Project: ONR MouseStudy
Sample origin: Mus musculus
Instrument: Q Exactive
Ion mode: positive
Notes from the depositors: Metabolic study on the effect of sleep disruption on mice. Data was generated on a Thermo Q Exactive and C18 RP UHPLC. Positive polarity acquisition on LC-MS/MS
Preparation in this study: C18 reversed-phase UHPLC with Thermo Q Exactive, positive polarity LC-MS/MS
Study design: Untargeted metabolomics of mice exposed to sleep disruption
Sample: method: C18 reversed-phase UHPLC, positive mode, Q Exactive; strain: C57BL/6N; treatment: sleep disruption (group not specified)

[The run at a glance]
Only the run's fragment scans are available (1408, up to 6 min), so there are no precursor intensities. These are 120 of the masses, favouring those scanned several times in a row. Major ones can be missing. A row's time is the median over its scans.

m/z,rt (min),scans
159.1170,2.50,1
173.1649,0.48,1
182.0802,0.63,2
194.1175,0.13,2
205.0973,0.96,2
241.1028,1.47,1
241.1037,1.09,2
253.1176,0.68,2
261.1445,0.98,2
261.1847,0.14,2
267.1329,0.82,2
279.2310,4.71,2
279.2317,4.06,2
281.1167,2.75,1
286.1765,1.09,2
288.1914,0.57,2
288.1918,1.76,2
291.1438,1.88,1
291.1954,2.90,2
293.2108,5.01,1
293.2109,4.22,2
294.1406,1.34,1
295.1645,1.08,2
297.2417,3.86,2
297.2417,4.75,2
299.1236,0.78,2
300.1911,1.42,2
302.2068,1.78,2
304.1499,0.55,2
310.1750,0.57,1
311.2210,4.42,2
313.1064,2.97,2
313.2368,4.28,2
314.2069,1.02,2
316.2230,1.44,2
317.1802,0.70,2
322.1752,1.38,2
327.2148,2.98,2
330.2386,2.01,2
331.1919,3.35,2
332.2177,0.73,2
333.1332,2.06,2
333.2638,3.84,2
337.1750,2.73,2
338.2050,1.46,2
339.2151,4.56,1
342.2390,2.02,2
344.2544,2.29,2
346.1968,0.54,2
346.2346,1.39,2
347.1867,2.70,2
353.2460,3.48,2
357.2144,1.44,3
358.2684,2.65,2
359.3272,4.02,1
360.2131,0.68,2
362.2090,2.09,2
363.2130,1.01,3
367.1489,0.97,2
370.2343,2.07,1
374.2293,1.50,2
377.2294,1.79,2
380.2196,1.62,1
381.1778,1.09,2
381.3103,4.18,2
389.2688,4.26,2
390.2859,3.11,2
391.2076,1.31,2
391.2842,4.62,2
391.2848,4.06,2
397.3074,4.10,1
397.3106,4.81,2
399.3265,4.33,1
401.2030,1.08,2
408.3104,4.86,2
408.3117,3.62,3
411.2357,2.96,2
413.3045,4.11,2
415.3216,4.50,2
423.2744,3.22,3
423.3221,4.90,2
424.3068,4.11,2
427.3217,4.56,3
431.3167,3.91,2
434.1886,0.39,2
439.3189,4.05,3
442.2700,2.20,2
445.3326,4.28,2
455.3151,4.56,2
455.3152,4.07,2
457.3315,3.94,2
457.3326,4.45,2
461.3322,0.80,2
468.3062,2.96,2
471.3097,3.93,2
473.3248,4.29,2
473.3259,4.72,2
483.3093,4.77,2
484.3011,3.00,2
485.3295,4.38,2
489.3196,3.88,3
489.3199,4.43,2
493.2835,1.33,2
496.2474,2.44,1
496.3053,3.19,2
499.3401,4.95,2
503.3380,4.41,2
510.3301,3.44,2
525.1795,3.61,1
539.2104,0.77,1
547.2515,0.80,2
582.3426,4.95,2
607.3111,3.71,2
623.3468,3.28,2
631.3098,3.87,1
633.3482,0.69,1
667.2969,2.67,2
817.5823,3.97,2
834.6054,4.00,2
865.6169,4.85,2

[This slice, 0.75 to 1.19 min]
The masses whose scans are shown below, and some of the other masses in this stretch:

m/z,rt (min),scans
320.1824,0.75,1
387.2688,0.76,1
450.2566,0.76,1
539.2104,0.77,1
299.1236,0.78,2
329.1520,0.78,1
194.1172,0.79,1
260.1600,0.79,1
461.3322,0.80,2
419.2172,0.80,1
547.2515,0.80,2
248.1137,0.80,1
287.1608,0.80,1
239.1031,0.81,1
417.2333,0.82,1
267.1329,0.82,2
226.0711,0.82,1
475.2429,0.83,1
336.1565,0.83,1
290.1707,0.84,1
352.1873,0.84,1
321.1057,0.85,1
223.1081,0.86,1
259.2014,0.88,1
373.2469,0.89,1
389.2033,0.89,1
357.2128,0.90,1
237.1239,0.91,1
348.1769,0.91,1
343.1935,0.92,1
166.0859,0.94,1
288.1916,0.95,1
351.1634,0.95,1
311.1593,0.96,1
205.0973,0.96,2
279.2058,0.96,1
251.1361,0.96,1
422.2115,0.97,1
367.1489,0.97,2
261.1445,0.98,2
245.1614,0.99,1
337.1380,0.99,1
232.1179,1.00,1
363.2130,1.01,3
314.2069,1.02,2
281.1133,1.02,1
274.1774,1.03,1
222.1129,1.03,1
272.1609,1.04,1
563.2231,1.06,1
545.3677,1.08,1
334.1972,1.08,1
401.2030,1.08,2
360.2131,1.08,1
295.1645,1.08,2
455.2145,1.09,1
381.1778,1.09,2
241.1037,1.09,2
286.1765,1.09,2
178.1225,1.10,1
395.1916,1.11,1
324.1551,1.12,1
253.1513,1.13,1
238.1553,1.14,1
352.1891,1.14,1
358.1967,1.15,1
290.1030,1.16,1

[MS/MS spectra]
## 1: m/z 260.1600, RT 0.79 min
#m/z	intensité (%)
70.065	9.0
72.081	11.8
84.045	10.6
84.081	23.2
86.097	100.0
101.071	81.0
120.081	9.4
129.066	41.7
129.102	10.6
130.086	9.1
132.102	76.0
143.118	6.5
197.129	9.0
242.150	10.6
Ion C11H22N3O4+, likely [M+H]+ of C11H21N3O4; structure open. (p = 0.99). Class: Carboxylic acids and derivatives.
Fragment ions:
70.065 = C4H8N+ (loss of C7H14N2O4)
72.081 = C4H10N+ (loss of C7H12N2O4)
84.045 = C4H6NO+ (loss of C7H16N2O3)
84.081 = C5H10N+ (loss of C6H12N2O4)
86.097 = C5H12N+ (loss of C6H10N2O4)
101.071 = C4H9N2O+ (loss of C7H13NO3)
120.081 = C8H10N+
129.066 = C5H9N2O2+ (loss of C6H13NO2)
129.102 = C6H13N2O+ (loss of C5H9NO3)
130.086 = C6H12NO2+ (loss of C5H10N2O2)
132.102 = C6H14NO2+ (loss of C5H8N2O2)
143.118 = C7H15N2O+ (loss of C4H7NO3)
197.129 = C10H17N2O2+ (loss of CH5NO2)
242.150 = C11H20N3O3+ (loss of H2O)

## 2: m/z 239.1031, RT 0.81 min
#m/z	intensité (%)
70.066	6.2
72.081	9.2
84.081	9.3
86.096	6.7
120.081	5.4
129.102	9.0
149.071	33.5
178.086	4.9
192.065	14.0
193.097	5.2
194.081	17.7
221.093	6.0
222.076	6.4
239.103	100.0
Best ion formula, uncertain: C11H15N2O4+. (p = 0.69).
Fragment ions:
70.066 = C4H8N+ (loss of C7H7NO4)
72.081 = C4H10N+ (loss of C7H5NO4)
84.081 = C5H10N+ (loss of C6H5NO4)
86.096 = C5H12N+ (loss of C6H3NO4)
120.081 = C8H10N+ (loss of C3H5NO4)
149.071 = C8H9N2O+ (loss of C3H6O3)
178.086 = C10H12NO2+ (loss of CH3NO2)
192.065 = C10H10NO3+ (loss of CH5NO)
193.097 = C10H13N2O2+ (loss of CH2O2)
194.081 = C10H12NO3+ (loss of CH3NO)
221.093 = C11H13N2O3+ (loss of H2O)
222.076 = C11H12NO4+ (loss of NH3)
239.103 = precursor

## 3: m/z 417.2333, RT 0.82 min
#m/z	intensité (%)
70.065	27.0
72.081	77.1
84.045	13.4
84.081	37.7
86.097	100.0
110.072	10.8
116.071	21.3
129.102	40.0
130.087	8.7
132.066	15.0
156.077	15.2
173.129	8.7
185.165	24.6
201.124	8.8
Ion C18H33N4O7+, likely [M+H]+ of C18H32N4O7; structure open. A better scan would help confirm this. (p = 0.83).
Fragment ions:
70.065 = C4H8N+
72.081 = C4H10N+
84.045 = C4H6NO+
84.081 = C5H10N+
86.097 = C5H12N+
110.072 = C5H8N3+
116.071 = C5H10NO2+
129.102 = C6H13N2O+
130.087 = C6H12NO2+
132.066 = C5H10NO3+
156.077 = C6H10N3O2+
173.129 = C8H17N2O2+
185.165 = C10H21N2O+
201.124 = C9H17N2O3+

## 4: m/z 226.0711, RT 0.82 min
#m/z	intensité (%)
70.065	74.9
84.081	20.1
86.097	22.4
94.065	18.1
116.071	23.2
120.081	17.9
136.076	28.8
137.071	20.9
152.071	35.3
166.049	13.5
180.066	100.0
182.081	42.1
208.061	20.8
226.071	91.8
Composition C10H12NO5+; not identified further. (p = 1.00).
Fragment ions:
70.065 = C4H8N+ (loss of C6H4O5)
94.065 = C6H8N+ (loss of C4H4O5)
120.081 = C8H10N+ (loss of C2H2O5)
136.076 = C8H10NO+ (loss of C2H2O4)
152.071 = C8H10NO2+ (loss of C2H2O3)
166.049 = C8H8NO3+ (loss of C2H4O2)
180.066 = C9H10NO3+ (loss of CH2O2)
182.081 = C9H12NO3+ (loss of CO2)
208.061 = C10H10NO4+ (loss of H2O)
226.071 = precursor

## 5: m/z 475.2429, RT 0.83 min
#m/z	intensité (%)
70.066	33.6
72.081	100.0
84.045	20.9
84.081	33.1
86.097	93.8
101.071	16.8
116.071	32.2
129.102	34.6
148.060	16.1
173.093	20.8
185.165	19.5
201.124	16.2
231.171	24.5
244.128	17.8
Ion C20H35N4O9+, likely [M+H]+ of C20H34N4O9; structure open. (p = 0.92). Class: Polypeptides.
Fragment ions:
70.066 = C4H8N+
72.081 = C4H10N+
84.045 = C4H6NO+
84.081 = C5H10N+
86.097 = C5H12N+
101.071 = C4H9N2O+
116.071 = C5H10NO2+
129.102 = C6H13N2O+
148.060 = C5H10NO4+
185.165 = C10H21N2O+
201.124 = C9H17N2O3+
231.171 = C11H23N2O3+
244.128 = C10H18N3O4+

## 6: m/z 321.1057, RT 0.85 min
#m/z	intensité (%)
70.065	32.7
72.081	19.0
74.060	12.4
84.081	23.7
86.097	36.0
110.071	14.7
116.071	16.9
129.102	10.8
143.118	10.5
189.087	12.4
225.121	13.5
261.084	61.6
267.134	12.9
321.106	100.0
Composition C13H18N2NaO6+; not identified further. This ion alone may not settle the call. (p = 0.98).
Fragment ions:
70.065 = C4H8N+
72.081 = C4H10N+
74.060 = C3H8NO+
84.081 = C5H10N+
86.097 = C5H12N+
116.071 = C5H10NO2+
129.102 = C6H13N2O+ (loss of C7H5NaO5)
143.118 = C7H15N2O+ (loss of C6H3NaO5)
189.087 = C7H13N2O4+ (loss of C6H5NaO2)
261.084 = C11H14N2NaO4+ (loss of C2H4O2)
321.106 = precursor

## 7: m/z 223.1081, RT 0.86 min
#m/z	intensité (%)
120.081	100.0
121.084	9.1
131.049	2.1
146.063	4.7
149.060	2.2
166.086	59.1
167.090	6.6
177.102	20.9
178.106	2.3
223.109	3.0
Glycyl-L-phenylalanine, C11H14N2O3, [M+H]+, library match (level 2). SMILES c1cccc(CC(NC(=O)CN)C(=O)O)c1 Regioisomers cannot be ruled out by MS2.
Fragment ions:
120.081 = C8H10N+ phenylalanine immonium
131.049 = C9H7O+ (loss of C2H8N2O2)
149.060 = C9H9O2+ from *C(Cc1ccccc1)C(=O)O
166.086 = C9H12NO2+ from *NC(Cc1ccccc1)C(=O)O
177.102 = C10H13N2O+ (loss of CH2O2)
223.109 = precursor

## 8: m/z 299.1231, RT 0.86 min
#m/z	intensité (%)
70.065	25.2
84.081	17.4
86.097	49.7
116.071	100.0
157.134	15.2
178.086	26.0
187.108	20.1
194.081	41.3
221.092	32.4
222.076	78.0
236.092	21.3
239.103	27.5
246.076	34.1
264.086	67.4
Best ion formula, uncertain: C13H19N2O6+. (p = 0.74).
Possible structures for C13H15NO6 [M+NH4]+ (probability):
O=C(O)CCc1cc(O)c2n(c1=O)C(C(=O)O)CCC2 16%
not listed 84%
Fragment ions:
70.065 = C4H8N+
84.081 = C5H10N+
86.097 = C5H12N+
116.071 = C5H10NO2+ (loss of C8H9NO4)
178.086 = C10H12NO2+ (loss of C3H7NO4)
187.108 = C8H15N2O3+ (loss of C5H4O3)
194.081 = C10H12NO3+ (loss of C3H7NO3)
221.092 = C11H13N2O3+ (loss of C2H6O3)
222.076 = C11H12NO4+ (loss of C2H7NO2)
236.092 = C12H14NO4+ (loss of CH5NO2)
239.103 = C11H15N2O4+ (loss of C2H4O2)
246.076 = C13H12NO4+ (loss of 2 H2O + NH3)
264.086 = C13H14NO5+ (loss of H2O + NH3)

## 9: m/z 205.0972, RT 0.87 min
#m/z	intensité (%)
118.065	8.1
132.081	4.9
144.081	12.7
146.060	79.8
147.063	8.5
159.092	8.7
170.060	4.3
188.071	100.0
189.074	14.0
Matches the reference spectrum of Tryptophan. Formula C11H12N2O2, ion [M+H]+, structure [nH]1cc(CC(N)C(=O)O)c2ccccc12. Ambiguous: O=C(O)CNCc1c[nH]c2ccccc12 fits too. Class: Organoheterocyclic compounds > Indoles and derivatives.
Fragment ions:
118.065 = C8H8N+ (loss of C3H5NO2)
132.081 = C9H10N+ (loss of C2H3NO2)
144.081 = C10H10N+ (loss of CH3NO2)
146.060 = C9H8NO+ (loss of C2H5NO)
159.092 = C10H11N2+ (loss of CH2O2)
170.060 = C11H8NO+ (loss of H2O + NH3)
188.071 = C11H10NO2+ (loss of NH3)

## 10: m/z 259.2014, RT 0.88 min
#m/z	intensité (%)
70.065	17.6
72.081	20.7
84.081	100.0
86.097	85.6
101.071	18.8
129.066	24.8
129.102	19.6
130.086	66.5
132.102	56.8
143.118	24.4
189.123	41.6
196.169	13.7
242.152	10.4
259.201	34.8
Ion C13H27N2O3+, likely [M+H]+ of C13H26N2O3; structure open. (p = 0.94). Class: Carboxylic acids and derivatives.
Fragment ions:
70.065 = C4H8N+ (loss of C9H19NO3)
72.081 = C4H10N+ (loss of C9H17NO3)
84.081 = C5H10N+ (loss of C8H17NO3)
86.097 = C5H12N+ (loss of C8H15NO3)
101.071 = C4H9N2O+ (loss of C9H18O2)
129.066 = C5H9N2O2+ (loss of C8H18O)
129.102 = C6H13N2O+ (loss of C7H14O2)
130.086 = C6H12NO2+ (loss of C7H15NO)
132.102 = C6H14NO2+ (loss of C7H13NO)
143.118 = C7H15N2O+ (loss of C6H12O2)
189.123 = C8H17N2O3+ (loss of C5H10)
196.169 = C12H22NO+ (loss of CH5NO2)
259.201 = precursor

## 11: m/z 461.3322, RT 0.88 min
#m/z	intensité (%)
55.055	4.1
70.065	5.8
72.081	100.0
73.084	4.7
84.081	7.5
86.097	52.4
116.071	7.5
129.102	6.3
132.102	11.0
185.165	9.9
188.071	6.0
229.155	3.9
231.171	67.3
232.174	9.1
Composition C22H45N4O6+; not identified further. (p = 0.98). Class: Carboxylic acids and derivatives.
Fragment ions:
55.055 = C4H7+
70.065 = C4H8N+
72.081 = C4H10N+
84.081 = C5H10N+
86.097 = C5H12N+
116.071 = C5H10NO2+
129.102 = C6H13N2O+
132.102 = C6H14NO2+
185.165 = C10H21N2O+
188.071 = C11H10NO2+
231.171 = C11H23N2O3+

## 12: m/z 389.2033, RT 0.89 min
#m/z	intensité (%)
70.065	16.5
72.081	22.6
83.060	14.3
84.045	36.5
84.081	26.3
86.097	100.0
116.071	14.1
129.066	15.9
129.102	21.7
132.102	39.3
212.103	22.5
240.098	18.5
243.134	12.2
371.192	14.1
Ion C16H29N4O7+, likely [M+H]+ of C16H28N4O7; structure open. (p = 0.98).
Possible structures for C16H28N4O7 [M+H]+ (probability):
Gln-Glu-Ile, CCC(C)C(NC(=O)C(CCC(=O)O)NC(=O)C(N)CCC(N)=O)C(=O)O 6%
Glu-Gln-Ile, CCC(C)C(NC(=O)C(CCC(N)=O)NC(=O)C(N)CCC(=O)O)C(=O)O 4%
not listed 90%
Fragment ions:
70.065 = C4H8N+
72.081 = C4H10N+
83.060 = C4H7N2+
84.045 = C4H6NO+
84.081 = C5H10N+
86.097 = C5H12N+
116.071 = C5H10NO2+
129.066 = C5H9N2O2+
129.102 = C6H13N2O+
132.102 = C6H14NO2+
212.103 = C9H14N3O3+ (loss of C7H15NO4)
240.098 = C10H14N3O4+ (loss of C6H15NO3)
243.134 = C11H19N2O4+ (loss of C5H10N2O3)
371.192 = C16H27N4O6+ (loss of H2O)

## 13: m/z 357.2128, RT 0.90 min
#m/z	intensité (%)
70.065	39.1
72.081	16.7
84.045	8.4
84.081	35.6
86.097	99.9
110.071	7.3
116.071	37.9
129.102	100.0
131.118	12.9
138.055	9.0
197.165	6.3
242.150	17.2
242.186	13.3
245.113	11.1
Ion C16H29N4O5+, likely [M+H]+ of C16H28N4O5; structure open. (p = 0.94).
Fragment ions:
70.065 = C4H8N+
72.081 = C4H10N+
84.045 = C4H6NO+
84.081 = C5H10N+
86.097 = C5H12N+
110.071 = C5H8N3+
116.071 = C5H10NO2+
129.102 = C6H13N2O+
131.118 = C6H15N2O+
138.055 = C7H8NO2+
197.165 = C11H21N2O+ (loss of C5H8N2O4)
242.150 = C11H20N3O3+ (loss of C5H9NO2)
242.186 = C12H24N3O2+ (loss of C4H5NO3)
245.113 = C10H17N2O5+ (loss of C6H12N2)

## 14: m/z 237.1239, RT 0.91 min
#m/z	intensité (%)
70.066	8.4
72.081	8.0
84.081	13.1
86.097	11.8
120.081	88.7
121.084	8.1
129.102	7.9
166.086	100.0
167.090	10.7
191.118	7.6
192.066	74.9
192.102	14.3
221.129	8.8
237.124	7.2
Composition C12H17N2O3+; not identified further. (p = 1.00). Class: Carboxylic acids and derivatives.
Possible structures for C12H16N2O3 [M+H]+ (probability):
Ala-phe, CC(N)C(=O)NC(Cc1ccccc1)C(=O)O 29%
2-(ethylcarbamoylamino)-3-phenylpropanoic acid, CCNC(=O)NC(Cc1ccccc1)C(=O)O 8%
beta-Ala-Phe, NCCC(=O)NC(Cc1ccccc1)C(=O)O 3%
not listed 60%
Fragment ions:
70.066 = C4H8N+ (loss of C8H9NO3)
72.081 = C4H10N+ (loss of C8H7NO3)
84.081 = C5H10N+ (loss of C7H7NO3)
86.097 = C5H12N+ (loss of C7H5NO3)
120.081 = C8H10N+ (loss of C4H7NO3)
129.102 = C6H13N2O+ (loss of C6H4O2)
166.086 = C9H12NO2+ (loss of C3H5NO)
191.118 = C11H15N2O+ (loss of CH2O2)
192.066 = C10H10NO3+ (loss of C2H7N)
192.102 = C11H14NO2+ (loss of CH3NO)
237.124 = precursor

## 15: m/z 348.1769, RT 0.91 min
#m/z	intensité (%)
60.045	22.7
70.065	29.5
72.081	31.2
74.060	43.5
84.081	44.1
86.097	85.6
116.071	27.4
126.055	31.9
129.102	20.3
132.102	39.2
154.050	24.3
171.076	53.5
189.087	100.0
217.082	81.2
Ion C14H26N3O7+, likely [M+H]+ of C14H25N3O7; structure open. (p = 0.98).
Fragment ions:
60.045 = C2H6NO+
70.065 = C4H8N+
72.081 = C4H10N+
74.060 = C3H8NO+
84.081 = C5H10N+
86.097 = C5H12N+
116.071 = C5H10NO2+
126.055 = C6H8NO2+
129.102 = C6H13N2O+
132.102 = C6H14NO2+
154.050 = C7H8NO3+ (loss of C7H18N2O4)
171.076 = C7H11N2O3+ (loss of C7H15NO4)
189.087 = C7H13N2O4+ (loss of C7H13NO3)
217.082 = C8H13N2O5+ (loss of C6H13NO2)

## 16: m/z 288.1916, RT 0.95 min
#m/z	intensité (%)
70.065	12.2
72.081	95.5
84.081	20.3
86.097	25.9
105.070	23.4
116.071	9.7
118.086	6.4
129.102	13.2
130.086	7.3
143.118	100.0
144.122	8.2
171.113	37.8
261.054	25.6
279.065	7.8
Ion C13H26N3O4+, likely [M+H]+ of C13H25N3O4; structure open. (p = 0.95).
Possible structures for C13H25N3O4 [M+H]+ (probability):
Ala-Val-Val, CC(N)C(=O)NC(C(=O)NC(C(=O)O)C(C)C)C(C)C 35%
Val-Ala-Val, CC(NC(=O)C(N)C(C)C)C(=O)NC(C(=O)O)C(C)C 4%
not listed 61%
Fragment ions:
70.065 = C4H8N+
72.081 = C4H10N+
84.081 = C5H10N+
86.097 = C5H12N+
105.070 = C8H9+
116.071 = C5H10NO2+ (loss of C8H16N2O2)
118.086 = C5H12NO2+ (loss of C8H14N2O2)
129.102 = C6H13N2O+ (loss of C7H13NO3)
130.086 = C6H12NO2+ (loss of C7H14N2O2)
143.118 = C7H15N2O+ (loss of C6H11NO3)
171.113 = C8H15N2O2+ (loss of C5H11NO2)

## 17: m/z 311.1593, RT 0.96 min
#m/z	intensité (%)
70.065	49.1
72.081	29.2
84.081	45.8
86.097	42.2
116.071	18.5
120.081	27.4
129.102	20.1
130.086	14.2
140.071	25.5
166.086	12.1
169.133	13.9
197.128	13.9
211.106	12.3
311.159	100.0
Ion C15H23N2O5+, likely [M+H]+ of C15H22N2O5; structure open. (p = 0.71).
Fragment ions:
70.065 = C4H8N+
72.081 = C4H10N+
84.081 = C5H10N+
86.097 = C5H12N+
116.071 = C5H10NO2+ (loss of C10H13NO3)
120.081 = C8H10N+ (loss of C7H13NO5)
129.102 = C6H13N2O+ (loss of C9H10O4)
130.086 = C6H12NO2+ (loss of C9H11NO3)
140.071 = C7H10NO2+ (loss of C8H13NO3)
166.086 = C9H12NO2+ (loss of C6H11NO3)
169.133 = C9H17N2O+ (loss of C6H6O4)
197.128 = C10H17N2O2+ (loss of C5H6O3)
311.159 = precursor

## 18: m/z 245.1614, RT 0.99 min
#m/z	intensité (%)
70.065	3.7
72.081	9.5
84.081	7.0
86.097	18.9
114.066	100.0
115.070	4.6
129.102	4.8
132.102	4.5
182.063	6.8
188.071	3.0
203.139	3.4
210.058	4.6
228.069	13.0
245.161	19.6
Ion C10H21N4O3+, likely [M+H]+ of C10H20N4O3; structure open. (p = 0.98). Class: Carboxylic acids and derivatives.
Possible structures for C10H20N4O3 [M+H]+ (probability):
CCC(C)C(NC(=O)CN(C)C(=N)N)C(=O)O 16%
CC(C)CC(NC(=O)CN(C)C(=N)N)C(=O)O 11%
not listed 73%
Fragment ions:
72.081 = C4H10N+ (loss of C6H11N3O3)
84.081 = C5H10N+ (loss of C5H11N3O3)
86.097 = C5H12N+ (loss of C5H9N3O3)
114.066 = C4H8N3O+ (loss of C6H13NO2)
129.102 = C6H13N2O+ (loss of C4H8N2O2)
132.102 = C6H14NO2+ (loss of C4H7N3O)
245.161 = precursor

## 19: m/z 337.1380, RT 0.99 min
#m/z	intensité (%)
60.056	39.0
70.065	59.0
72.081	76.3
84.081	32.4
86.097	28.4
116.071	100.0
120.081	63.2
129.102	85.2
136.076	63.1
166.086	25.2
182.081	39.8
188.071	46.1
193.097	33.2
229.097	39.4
Ion C16H21N2O6+, likely [M+H]+ of C16H20N2O6; structure open. (p = 0.93). Class: Carboxylic acids and derivatives.
Fragment ions:
70.065 = C4H8N+
72.081 = C4H10N+
84.081 = C5H10N+
86.097 = C5H12N+
116.071 = C5H10NO2+
120.081 = C8H10N+
129.102 = C6H13N2O+
136.076 = C8H10NO+
166.086 = C9H12NO2+ (loss of C7H9NO4)
182.081 = C9H12NO3+ (loss of C7H9NO3)
188.071 = C11H10NO2+ (loss of C5H11NO4)
193.097 = C10H13N2O2+ (loss of C6H8O4)
229.097 = C13H13N2O2+ (loss of C3H8O4)

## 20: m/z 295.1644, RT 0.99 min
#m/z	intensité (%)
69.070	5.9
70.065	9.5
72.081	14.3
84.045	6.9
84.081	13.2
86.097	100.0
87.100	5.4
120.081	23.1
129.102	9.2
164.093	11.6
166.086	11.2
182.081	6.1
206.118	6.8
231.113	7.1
Composition C15H23N2O4+; not identified further. (p = 1.00). Class: Carboxylic acids and derivatives. May be an in-source fragment.
Fragment ions:
69.070 = C5H9+
70.065 = C4H8N+
72.081 = C4H10N+
84.045 = C4H6NO+
84.081 = C5H10N+
86.097 = C5H12N+
120.081 = C8H10N+ (loss of C7H13NO4)
129.102 = C6H13N2O+ (loss of C9H10O3)
166.086 = C9H12NO2+ (loss of C6H11NO2)
182.081 = C9H12NO3+ (loss of C6H11NO)
206.118 = C12H16NO2+ (loss of C3H7NO2)
231.113 = C13H15N2O2+

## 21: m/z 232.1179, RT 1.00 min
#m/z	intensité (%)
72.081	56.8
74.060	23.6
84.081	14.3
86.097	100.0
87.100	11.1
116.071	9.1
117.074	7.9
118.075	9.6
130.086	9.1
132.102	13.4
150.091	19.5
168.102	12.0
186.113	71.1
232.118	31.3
Ion C10H18NO5+, likely [M+H]+ of C10H17NO5; structure open. (p = 0.96). Class: Carboxylic acids and derivatives.
Fragment ions:
72.081 = C4H10N+ (loss of C6H8O5)
74.060 = C3H8NO+ (loss of C7H10O4)
84.081 = C5H10N+ (loss of C5H8O5)
86.097 = C5H12N+ (loss of C5H6O5)
116.071 = C5H10NO2+ (loss of C5H8O3)
130.086 = C6H12NO2+ (loss of C4H6O3)
132.102 = C6H14NO2+ (loss of C4H4O3)
150.091 = C9H12NO+
168.102 = C9H14NO2+ (loss of CH2O2 + H2O)
186.113 = C9H16NO3+ (loss of CH2O2)
232.118 = precursor

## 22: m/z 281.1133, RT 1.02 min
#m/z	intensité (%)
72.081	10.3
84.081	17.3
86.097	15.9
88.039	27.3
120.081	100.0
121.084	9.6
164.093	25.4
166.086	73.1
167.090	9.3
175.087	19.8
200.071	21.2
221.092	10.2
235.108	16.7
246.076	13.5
[M+H]+ of C13H16N2O5. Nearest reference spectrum Asp-Phe, NC(CC(=O)O)C(=O)NC(Cc1ccccc1)C(=O)O; the fit is partial, so an isomer is as likely. (Organic acids and derivatives / Carboxylic acids and derivatives).
Fragment ions:
88.039 = C3H6NO2+ (loss of C10H11NO3)
120.081 = C8H10N+ (loss of C5H7NO5)
166.086 = C9H12NO2+ (loss of C4H5NO3)
175.087 = C10H11N2O+ (loss of C3H6O4)
200.071 = C12H10NO2+
221.092 = C11H13N2O3+ (loss of C2H4O2)
235.108 = C12H15N2O3+ (loss of CH2O2)
246.076 = C13H12NO4+ (loss of H2O + NH3)

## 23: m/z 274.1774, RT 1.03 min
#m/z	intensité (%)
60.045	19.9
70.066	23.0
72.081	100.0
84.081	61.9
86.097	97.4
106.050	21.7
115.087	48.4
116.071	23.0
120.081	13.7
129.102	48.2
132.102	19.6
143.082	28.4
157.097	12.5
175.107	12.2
Ion C12H24N3O4+, likely [M+H]+ of C12H23N3O4; structure open. (p = 0.96).
Fragment ions:
60.045 = C2H6NO+
70.066 = C4H8N+
72.081 = C4H10N+
84.081 = C5H10N+ (loss of C7H14N2O4)
86.097 = C5H12N+ (loss of C7H12N2O4)
106.050 = C3H8NO3+ (loss of C9H16N2O)
115.087 = C5H11N2O+ (loss of C7H13NO3)
116.071 = C5H10NO2+ (loss of C7H14N2O2)
120.081 = C8H10N+
129.102 = C6H13N2O+ (loss of C6H11NO3)
132.102 = C6H14NO2+ (loss of C6H10N2O2)
143.082 = C6H11N2O2+ (loss of C6H13NO2)
157.097 = C7H13N2O2+ (loss of C5H11NO2)
175.107 = C7H15N2O3+ (loss of C5H9NO)

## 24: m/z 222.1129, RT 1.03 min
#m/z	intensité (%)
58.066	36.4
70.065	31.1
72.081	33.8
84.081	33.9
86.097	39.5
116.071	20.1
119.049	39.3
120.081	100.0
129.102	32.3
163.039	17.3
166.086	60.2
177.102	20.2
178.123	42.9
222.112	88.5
Ion C12H16NO3+, likely [M+H]+ of C12H15NO3; structure open. (p = 0.82).
Possible structures for C12H15NO3 [M+H]+ (probability):
3-phenyl-2-(propanoylamino)propanoic acid, CCC(=O)NC(Cc1ccccc1)C(=O)O 11%
not listed 89%
Fragment ions:
58.066 = C3H8N+ (loss of C9H8O3)
70.065 = C4H8N+ (loss of C8H8O3)
72.081 = C4H10N+ (loss of C8H6O3)
84.081 = C5H10N+ (loss of C7H6O3)
86.097 = C5H12N+ (loss of C7H4O3)
116.071 = C5H10NO2+ (loss of C7H6O)
119.049 = C8H7O+ (loss of C4H9NO2)
120.081 = C8H10N+ (loss of C4H6O3)
163.039 = C9H7O3+ (loss of C3H9N)
166.086 = C9H12NO2+ (loss of C3H4O)
178.123 = C11H16NO+ (loss of CO2)
222.112 = precursor

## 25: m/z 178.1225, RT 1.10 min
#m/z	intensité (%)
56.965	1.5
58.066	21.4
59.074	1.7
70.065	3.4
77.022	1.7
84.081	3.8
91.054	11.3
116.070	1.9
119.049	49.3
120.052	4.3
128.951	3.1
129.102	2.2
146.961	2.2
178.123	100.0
Composition C11H16NO+; not identified further. (p = 1.00).
Possible structures for C11H16NO [M]+ (probability):
(2-formylphenyl)methyl-trimethylazanium, C[N+](C)(C)Cc1ccccc1C=O 38%
(3-formylphenyl)methyl-trimethylazanium, C[N+](C)(C)Cc1cccc(C=O)c1 18%
trimethyl(phenacyl)azanium, C[N+](C)(C)CC(=O)c1ccccc1 8%
(4-formylphenyl)methyl-trimethylazanium, C[N+](C)(C)Cc1ccc(C=O)cc1 5%
not listed 31%
Fragment ions:
58.066 = C3H8N+ (loss of C8H8O)
70.065 = C4H8N+ (loss of C7H8O)
84.081 = C5H10N+ (loss of C6H6O)
91.054 = C7H7+ (loss of C4H9NO)
119.049 = C8H7O+ (loss of C3H9N)
178.123 = precursor

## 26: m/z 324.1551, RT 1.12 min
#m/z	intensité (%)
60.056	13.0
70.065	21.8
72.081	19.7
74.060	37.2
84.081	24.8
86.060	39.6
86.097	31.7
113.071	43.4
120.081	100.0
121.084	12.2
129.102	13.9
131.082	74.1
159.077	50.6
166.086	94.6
Composition C15H22N3O5+; not identified further. (p = 1.00). Class: Carboxylic acids and derivatives. May be an in-source fragment.
Fragment ions:
70.065 = C4H8N+
72.081 = C4H10N+
74.060 = C3H8NO+
84.081 = C5H10N+
86.060 = C4H8NO+
86.097 = C5H12N+
113.071 = C5H9N2O+
120.081 = C8H10N+
129.102 = C6H13N2O+ (loss of C9H9NO4)
131.082 = C5H11N2O2+ (loss of C10H11NO3)
159.077 = C6H11N2O3+ (loss of C9H11NO2)
166.086 = C9H12NO2+ (loss of C6H10N2O3)

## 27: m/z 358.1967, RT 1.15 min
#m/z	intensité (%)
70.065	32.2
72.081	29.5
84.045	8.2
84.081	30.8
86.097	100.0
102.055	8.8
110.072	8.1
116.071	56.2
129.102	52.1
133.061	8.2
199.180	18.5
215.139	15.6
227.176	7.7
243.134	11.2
Ion C16H28N3O6+, likely [M+H]+ of C16H27N3O6; structure open. (p = 0.94). Class: Carboxylic acids and derivatives.
Possible structures for C16H27N3O6 [M+H]+ (probability):
Pro-Glu-Ile, CCC(C)C(NC(=O)C(CCC(=O)O)NC(=O)C1CCCN1)C(=O)O 12%
Glu-Ile-Pro, CCC(C)C(NC(=O)C(N)CCC(=O)O)C(=O)N1CCCC1C(=O)O 3%
not listed 85%
Fragment ions:
70.065 = C4H8N+
72.081 = C4H10N+
84.045 = C4H6NO+
84.081 = C5H10N+
86.097 = C5H12N+
102.055 = C4H8NO2+
110.072 = C5H8N3+
116.071 = C5H10NO2+
129.102 = C6H13N2O+
133.061 = C4H9N2O3+
199.180 = C11H23N2O+ (loss of C5H5NO5)
215.139 = C10H19N2O3+ (loss of C6H9NO3)
227.176 = C12H23N2O2+ (loss of C4H5NO4)
243.134 = C11H19N2O4+ (loss of C5H9NO2)

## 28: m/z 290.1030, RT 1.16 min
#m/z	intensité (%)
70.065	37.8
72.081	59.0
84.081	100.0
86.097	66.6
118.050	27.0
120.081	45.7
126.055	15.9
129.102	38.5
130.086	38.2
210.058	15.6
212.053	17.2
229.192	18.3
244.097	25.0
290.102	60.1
Composition C15H16NO5+; not identified further. (p = 0.97).
Fragment ions:
70.065 = C4H8N+
72.081 = C4H10N+
84.081 = C5H10N+
118.050 = C4H8NO3+ (loss of C11H8O2)
120.081 = C8H10N+ (loss of C7H6O5)
126.055 = C6H8NO2+ (loss of C9H8O3)
244.097 = C14H14NO3+ (loss of CH2O2)
290.102 = precursor

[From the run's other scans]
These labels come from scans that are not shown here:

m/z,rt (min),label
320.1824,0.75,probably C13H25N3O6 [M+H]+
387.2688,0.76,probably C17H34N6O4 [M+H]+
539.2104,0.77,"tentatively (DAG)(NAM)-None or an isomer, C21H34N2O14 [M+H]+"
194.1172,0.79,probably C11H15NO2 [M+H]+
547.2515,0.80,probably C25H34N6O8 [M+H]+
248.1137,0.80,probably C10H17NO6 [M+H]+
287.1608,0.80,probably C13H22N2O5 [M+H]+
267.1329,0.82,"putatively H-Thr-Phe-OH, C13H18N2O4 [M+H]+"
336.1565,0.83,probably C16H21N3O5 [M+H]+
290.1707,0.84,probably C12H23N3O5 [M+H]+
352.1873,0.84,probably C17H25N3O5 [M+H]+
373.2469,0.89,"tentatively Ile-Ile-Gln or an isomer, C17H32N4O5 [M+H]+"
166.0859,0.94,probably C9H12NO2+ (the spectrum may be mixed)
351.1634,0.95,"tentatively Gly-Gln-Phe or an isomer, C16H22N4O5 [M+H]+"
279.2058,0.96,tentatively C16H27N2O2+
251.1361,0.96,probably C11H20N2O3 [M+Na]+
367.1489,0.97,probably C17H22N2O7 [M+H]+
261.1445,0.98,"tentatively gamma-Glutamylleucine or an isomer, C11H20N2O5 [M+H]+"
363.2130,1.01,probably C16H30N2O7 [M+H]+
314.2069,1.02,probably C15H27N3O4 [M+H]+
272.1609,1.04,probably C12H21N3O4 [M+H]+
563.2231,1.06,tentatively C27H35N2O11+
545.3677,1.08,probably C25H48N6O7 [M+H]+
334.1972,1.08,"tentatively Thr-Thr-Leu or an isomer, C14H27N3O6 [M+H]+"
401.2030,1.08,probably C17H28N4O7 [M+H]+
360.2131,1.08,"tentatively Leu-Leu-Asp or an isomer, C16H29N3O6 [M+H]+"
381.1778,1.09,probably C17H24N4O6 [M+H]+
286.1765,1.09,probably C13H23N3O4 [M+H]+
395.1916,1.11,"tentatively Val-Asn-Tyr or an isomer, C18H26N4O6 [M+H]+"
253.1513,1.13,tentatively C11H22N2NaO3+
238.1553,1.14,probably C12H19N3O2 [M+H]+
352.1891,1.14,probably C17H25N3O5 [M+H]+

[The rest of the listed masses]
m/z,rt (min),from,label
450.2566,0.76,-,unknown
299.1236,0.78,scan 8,tentatively C13H19N2O6+
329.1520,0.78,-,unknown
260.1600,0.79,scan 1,probably C11H21N3O4 [M+H]+
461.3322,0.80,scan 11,C22H45N4O6+
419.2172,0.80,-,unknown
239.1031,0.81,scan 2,tentatively C11H15N2O4+
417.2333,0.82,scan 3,probably C18H32N4O7 [M+H]+
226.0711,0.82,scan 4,C10H12NO5+
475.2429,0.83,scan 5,probably C20H34N4O9 [M+H]+
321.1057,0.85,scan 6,probably C13H18N2NaO6+
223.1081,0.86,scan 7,"putatively Glycyl-L-phenylalanine, C11H14N2O3 [M+H]+"
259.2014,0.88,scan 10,probably C13H26N2O3 [M+H]+
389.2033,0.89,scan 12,probably C16H28N4O7 [M+H]+
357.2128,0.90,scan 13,probably C16H28N4O5 [M+H]+
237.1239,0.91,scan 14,C12H17N2O3+
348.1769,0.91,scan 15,probably C14H25N3O7 [M+H]+
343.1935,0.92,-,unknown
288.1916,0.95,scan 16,probably C13H25N3O4 [M+H]+
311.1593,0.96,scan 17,probably C15H22N2O5 [M+H]+
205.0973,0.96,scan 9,"putatively Tryptophan or an isomer, C11H12N2O2 [M+H]+"
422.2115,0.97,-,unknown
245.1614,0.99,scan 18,probably C10H20N4O3 [M+H]+
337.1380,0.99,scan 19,probably C16H20N2O6 [M+H]+
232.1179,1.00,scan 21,probably C10H17NO5 [M+H]+
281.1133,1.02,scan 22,"tentatively Asp-Phe or an isomer, C13H16N2O5 [M+H]+"
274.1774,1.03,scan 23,probably C12H23N3O4 [M+H]+
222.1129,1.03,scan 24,probably C12H15NO3 [M+H]+
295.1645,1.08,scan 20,C15H23N2O4+
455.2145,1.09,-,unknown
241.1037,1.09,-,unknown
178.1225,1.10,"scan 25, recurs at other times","C11H16NO+ (perhaps background, or a peak's tail)"
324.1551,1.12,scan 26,C15H22N3O5+
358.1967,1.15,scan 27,probably C16H27N3O6 [M+H]+
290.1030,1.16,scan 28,C15H16NO5+